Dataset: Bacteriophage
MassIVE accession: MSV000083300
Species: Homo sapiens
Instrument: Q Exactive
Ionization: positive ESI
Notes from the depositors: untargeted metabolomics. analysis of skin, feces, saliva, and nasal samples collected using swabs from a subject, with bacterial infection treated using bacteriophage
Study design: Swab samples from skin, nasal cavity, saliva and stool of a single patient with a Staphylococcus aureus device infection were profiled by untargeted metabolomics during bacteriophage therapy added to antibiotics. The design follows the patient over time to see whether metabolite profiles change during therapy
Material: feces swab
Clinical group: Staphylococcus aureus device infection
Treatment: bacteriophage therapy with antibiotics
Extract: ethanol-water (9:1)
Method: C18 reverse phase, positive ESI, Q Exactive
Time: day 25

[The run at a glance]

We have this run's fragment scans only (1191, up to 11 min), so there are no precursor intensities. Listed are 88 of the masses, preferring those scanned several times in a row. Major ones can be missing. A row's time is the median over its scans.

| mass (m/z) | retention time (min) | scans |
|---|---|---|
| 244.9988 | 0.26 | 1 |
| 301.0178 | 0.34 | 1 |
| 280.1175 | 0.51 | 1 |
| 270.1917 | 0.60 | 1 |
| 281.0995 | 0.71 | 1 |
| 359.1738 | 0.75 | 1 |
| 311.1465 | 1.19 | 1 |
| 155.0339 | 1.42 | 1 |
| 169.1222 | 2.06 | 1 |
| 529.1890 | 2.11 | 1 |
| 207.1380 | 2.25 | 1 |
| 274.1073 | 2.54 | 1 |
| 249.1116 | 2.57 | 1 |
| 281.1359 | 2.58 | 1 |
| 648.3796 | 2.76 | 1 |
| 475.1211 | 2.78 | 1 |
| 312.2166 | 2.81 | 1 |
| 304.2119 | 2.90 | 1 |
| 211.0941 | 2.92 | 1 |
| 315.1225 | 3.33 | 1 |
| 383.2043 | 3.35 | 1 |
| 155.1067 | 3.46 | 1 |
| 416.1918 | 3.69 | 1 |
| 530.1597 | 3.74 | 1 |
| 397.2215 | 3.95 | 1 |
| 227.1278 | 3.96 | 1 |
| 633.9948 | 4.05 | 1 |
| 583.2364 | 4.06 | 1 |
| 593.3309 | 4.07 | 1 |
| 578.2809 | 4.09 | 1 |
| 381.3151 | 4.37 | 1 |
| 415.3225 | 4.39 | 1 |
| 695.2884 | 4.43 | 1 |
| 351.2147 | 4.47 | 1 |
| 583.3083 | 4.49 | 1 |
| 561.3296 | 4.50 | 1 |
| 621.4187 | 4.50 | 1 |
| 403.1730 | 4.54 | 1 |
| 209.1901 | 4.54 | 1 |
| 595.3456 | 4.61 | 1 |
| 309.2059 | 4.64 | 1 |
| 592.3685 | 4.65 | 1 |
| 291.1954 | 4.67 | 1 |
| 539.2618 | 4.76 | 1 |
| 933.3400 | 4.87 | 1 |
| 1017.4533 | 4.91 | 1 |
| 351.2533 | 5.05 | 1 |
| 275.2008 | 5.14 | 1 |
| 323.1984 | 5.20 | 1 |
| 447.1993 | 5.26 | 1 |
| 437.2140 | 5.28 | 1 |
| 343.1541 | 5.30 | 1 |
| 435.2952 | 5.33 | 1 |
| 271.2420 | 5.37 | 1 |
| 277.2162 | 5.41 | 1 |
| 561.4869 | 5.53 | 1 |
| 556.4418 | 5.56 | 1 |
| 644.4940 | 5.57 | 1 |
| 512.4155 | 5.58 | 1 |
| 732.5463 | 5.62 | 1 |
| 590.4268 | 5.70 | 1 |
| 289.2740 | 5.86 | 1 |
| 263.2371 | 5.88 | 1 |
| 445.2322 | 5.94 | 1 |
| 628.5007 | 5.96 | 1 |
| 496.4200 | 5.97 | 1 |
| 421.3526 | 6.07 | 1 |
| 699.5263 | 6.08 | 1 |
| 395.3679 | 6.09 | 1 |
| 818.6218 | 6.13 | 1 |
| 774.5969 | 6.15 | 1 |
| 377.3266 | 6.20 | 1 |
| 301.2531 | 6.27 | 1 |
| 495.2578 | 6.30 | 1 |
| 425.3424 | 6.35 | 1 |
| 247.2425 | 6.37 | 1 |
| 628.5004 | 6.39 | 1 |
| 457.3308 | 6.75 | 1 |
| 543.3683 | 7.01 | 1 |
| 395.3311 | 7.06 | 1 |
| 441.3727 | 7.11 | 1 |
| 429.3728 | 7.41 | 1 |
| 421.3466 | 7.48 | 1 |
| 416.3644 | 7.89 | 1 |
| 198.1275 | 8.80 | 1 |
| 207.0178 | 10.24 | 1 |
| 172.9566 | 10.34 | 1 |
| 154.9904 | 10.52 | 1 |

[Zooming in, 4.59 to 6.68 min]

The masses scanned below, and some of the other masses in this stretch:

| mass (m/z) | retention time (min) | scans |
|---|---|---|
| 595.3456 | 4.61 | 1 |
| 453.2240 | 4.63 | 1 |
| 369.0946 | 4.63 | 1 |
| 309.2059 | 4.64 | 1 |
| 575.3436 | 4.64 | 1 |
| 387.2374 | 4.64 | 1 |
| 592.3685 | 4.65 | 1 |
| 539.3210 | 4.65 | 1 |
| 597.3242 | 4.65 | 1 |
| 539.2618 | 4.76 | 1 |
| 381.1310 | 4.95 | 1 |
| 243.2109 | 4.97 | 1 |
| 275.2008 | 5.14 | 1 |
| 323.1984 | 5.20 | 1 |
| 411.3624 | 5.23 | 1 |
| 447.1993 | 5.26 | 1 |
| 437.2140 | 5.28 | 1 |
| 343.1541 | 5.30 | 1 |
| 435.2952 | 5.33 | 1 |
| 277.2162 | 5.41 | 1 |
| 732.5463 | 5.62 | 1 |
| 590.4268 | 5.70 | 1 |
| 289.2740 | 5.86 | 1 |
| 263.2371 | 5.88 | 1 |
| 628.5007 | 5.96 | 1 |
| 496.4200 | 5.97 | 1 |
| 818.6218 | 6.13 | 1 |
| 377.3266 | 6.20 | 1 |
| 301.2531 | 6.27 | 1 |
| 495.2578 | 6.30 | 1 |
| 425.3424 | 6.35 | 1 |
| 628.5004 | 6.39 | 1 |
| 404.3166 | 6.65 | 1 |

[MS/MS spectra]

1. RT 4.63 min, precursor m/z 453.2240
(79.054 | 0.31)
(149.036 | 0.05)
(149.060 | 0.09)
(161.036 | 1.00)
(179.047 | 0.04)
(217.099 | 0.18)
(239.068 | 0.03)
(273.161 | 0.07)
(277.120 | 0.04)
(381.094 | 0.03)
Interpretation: Fragments with one fitting formula: 79.054 C6H7+. Ranked ion formulas (unconfirmed): C20H38O9P+ 0.24. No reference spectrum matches.

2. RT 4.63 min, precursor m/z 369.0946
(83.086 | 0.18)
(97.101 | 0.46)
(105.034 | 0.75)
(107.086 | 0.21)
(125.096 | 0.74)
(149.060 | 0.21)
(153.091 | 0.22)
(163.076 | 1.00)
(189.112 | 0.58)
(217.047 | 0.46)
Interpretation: Ranked ion formulas (unconfirmed): C13H22O10P+ 0.63; C18H18NaO7+ 0.27. Under C13H22O10P+: assigned product ions: 217.047 C5H14O7P+, 189.112 C9H17O4+, 163.076 C10H11O2+, 153.091 C9H13O2+, 149.060 C9H9O2+, 125.096 C8H13O+, 107.086 C8H11+, 105.034 C7H5O+, 97.101 C7H13+, 83.086 C6H11+. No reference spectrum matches.

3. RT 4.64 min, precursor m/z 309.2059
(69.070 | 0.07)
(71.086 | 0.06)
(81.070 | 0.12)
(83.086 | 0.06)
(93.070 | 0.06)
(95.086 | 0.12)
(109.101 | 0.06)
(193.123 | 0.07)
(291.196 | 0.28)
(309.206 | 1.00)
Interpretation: Tentatively the lipid FA 18:4;O2 (C18H28O4, [M+H]+).
Peaks: 309.206: C18H29O4+ precursor; 291.196: C18H27O3+ loss of H2O; 193.123: C12H17O2+ loss of C6H12O2; 109.101: C8H13+; 95.086: C7H11+; 93.070: C7H9+; 83.086: C6H11+; 81.070: C6H9+; 71.086: C5H11+; 69.070: C5H9+

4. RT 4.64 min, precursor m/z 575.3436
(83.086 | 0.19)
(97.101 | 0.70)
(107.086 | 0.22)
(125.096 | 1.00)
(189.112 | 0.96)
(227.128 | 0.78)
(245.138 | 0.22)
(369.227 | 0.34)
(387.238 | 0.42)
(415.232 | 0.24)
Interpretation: Best ion formula, uncertain: C29H51O11+.
Peaks: 415.232: C21H35O8+ loss of C8H16O3; 387.238: C20H35O7+ loss of C9H16O4; 369.227: C20H33O6+; 245.138: C12H21O5+; 227.128: C12H19O4+; 189.112: C9H17O4+; 125.096: C8H13O+; 107.086: C8H11+; 97.101: C7H13+; 83.086: C6H11+

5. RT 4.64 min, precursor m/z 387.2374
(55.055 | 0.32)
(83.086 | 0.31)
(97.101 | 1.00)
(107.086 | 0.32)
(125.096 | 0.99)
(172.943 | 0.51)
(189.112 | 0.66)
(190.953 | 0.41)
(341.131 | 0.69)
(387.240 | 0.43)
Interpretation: Ion formula C20H35O7+; adduct and structure open. A better scan would help confirm this.
Peaks: 387.240: C20H35O7+ precursor; 189.112: C9H17O4+ loss of C11H18O3; 125.096: C8H13O+; 107.086: C8H11+; 97.101: C7H13+; 83.086: C6H11+; 55.055: C4H7+

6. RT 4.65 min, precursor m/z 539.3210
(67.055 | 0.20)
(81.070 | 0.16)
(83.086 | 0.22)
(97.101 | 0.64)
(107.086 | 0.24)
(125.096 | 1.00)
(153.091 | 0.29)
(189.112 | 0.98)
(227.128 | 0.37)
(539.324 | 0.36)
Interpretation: Best ion formula, uncertain: C29H47O9+. This ion alone may not settle the call.
Peaks: 539.324: C29H47O9+ precursor; 227.128: C12H19O4+; 189.112: C9H17O4+; 153.091: C9H13O2+; 125.096: C8H13O+; 107.086: C8H11+; 97.101: C7H13+; 83.086: C6H11+; 81.070: C6H9+; 67.055: C5H7+

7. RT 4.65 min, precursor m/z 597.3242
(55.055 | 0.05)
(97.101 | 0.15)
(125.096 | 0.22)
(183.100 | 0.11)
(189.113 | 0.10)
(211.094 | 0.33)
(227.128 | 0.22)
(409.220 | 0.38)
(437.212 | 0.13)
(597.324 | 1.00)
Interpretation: Best ion formula, uncertain: C29H50NaO11+.
Peaks: 597.324: C29H50NaO11+ precursor; 409.220: C20H34NaO7+ loss of C9H16O4; 227.128: C12H19O4+; 211.094: C9H16NaO4+; 189.113: C9H17O4+; 183.100: C8H16NaO3+; 125.096: C8H13O+; 97.101: C7H13+; 55.055: C4H7+

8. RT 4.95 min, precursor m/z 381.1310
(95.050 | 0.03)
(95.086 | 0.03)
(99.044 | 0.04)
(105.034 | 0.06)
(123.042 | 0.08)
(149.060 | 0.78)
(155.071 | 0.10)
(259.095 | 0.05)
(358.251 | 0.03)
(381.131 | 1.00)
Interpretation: [M+Na]+ of C20H22O6; best candidate, uncertain: Triethylene glycol dibenzoate, O=C(OCCOCCOCCOC(=O)c1ccccc1)c1ccccc1. Likely class: Benzene and substituted derivatives.
Peaks: 381.131: C20H22NaO6+ precursor; 259.095: C13H16NaO4+ loss of C7H6O2; 155.071: C8H11O3+; 149.060: C9H9O2+; 123.042: C5H8NaO2+; 105.034: C7H5O+; 99.044: C5H7O2+; 95.086: C7H11+
Chance of each structure for C20H22O6 [M+Na]+: Triethylene glycol dibenzoate, O=C(OCCOCCOCCOC(=O)c1ccccc1)c1ccccc1, p=70%; other, p=30%

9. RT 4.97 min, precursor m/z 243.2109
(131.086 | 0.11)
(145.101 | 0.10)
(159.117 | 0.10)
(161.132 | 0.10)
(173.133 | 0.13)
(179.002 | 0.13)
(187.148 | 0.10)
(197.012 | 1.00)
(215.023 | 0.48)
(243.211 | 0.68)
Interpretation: Best ion formula, uncertain: C18H27+. Much of the strong signal is not assigned to this ion.

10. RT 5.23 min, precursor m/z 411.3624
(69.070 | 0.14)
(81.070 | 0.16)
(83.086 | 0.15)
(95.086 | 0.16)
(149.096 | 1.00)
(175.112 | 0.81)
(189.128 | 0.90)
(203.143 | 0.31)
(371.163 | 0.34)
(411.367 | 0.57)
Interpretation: Ranked ion formulas (unconfirmed): C29H47O+ 0.78. Under C29H47O+: peaks explained: 203.143 C14H19O+, 189.128 C13H17O+, 175.112 C12H15O+, 149.096 C10H13O+, 95.086 C7H11+, 83.086 C6H11+, 81.070 C6H9+, 69.070 C5H9+. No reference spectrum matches.

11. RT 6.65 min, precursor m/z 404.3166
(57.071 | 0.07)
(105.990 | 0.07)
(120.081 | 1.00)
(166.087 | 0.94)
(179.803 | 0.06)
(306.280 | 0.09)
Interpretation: Likely Phe-C16:0, CCCCCCCCCCCCCCCC(=O)NC(Cc1ccccc1)C(=O)O or a close isomer (C25H41NO3, [M+H]+). Likely class: Carboxylic acids and derivatives.
Peaks: 306.280: C20H36NO+ loss of C5H6O2; 166.087: C9H12NO2+; 120.081: C8H10N+; 57.071: C4H9+

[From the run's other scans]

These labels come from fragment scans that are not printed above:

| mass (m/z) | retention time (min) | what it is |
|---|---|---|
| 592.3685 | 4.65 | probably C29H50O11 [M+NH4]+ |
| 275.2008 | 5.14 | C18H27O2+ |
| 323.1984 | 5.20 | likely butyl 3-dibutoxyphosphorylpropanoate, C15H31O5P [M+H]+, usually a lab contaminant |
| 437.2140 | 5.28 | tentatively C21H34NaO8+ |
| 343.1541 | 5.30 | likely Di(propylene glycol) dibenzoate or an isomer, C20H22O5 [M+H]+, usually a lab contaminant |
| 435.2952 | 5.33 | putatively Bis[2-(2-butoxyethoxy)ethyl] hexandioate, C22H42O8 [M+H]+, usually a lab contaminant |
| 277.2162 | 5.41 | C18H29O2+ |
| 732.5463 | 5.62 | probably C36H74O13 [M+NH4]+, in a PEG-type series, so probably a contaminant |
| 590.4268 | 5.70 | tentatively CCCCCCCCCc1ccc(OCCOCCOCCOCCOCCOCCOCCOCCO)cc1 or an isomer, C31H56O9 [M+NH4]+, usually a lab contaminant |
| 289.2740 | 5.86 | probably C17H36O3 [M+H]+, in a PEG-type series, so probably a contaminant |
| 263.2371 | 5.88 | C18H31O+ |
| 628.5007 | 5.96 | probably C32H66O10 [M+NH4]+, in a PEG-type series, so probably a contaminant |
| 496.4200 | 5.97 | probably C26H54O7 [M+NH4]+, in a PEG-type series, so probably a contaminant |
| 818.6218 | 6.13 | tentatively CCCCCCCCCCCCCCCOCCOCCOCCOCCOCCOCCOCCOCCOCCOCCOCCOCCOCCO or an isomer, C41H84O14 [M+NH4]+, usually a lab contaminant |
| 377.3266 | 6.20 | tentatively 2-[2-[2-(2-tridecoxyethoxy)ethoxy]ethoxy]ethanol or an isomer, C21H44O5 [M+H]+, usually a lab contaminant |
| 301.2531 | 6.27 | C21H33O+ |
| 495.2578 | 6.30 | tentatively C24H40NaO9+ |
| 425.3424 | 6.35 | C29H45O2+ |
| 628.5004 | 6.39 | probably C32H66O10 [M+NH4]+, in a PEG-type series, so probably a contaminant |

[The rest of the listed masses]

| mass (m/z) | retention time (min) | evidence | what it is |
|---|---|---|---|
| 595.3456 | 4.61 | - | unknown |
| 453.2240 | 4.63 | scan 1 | unknown |
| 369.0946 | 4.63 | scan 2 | unknown |
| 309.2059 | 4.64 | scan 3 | tentatively FA 18:4;O2, C18H28O4 [M+H]+ |
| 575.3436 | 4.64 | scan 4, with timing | probably [M+H]+ of the molecule that gives 592.3685 (C29H50O11) |
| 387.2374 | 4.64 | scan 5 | probably C20H35O7+ |
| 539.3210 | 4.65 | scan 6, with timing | probably [M+H-2H2O]+ of the molecule that gives 592.3685 (C29H50O11) |
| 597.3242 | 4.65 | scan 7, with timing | probably [M+Na]+ of the molecule that gives 592.3685 (C29H50O11) |
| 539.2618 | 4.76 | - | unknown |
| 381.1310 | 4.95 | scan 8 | tentatively Triethylene glycol dibenzoate, C20H22O6 [M+Na]+, usually a lab contaminant |
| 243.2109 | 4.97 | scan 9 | tentatively C18H27+ (the spectrum may be mixed) |
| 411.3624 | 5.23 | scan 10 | unknown |
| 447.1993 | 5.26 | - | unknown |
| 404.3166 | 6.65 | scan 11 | likely Phe-C16:0 or an isomer, C25H41NO3 [M+H]+ |

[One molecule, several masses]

- At 4.65 min, 4 masses probably come from one molecule, C29H50O11: 592.3685 [M+NH4]+, 575.3436 [M+H]+, 597.3242 [M+Na]+ and 539.3210 [M+H-2H2O]+.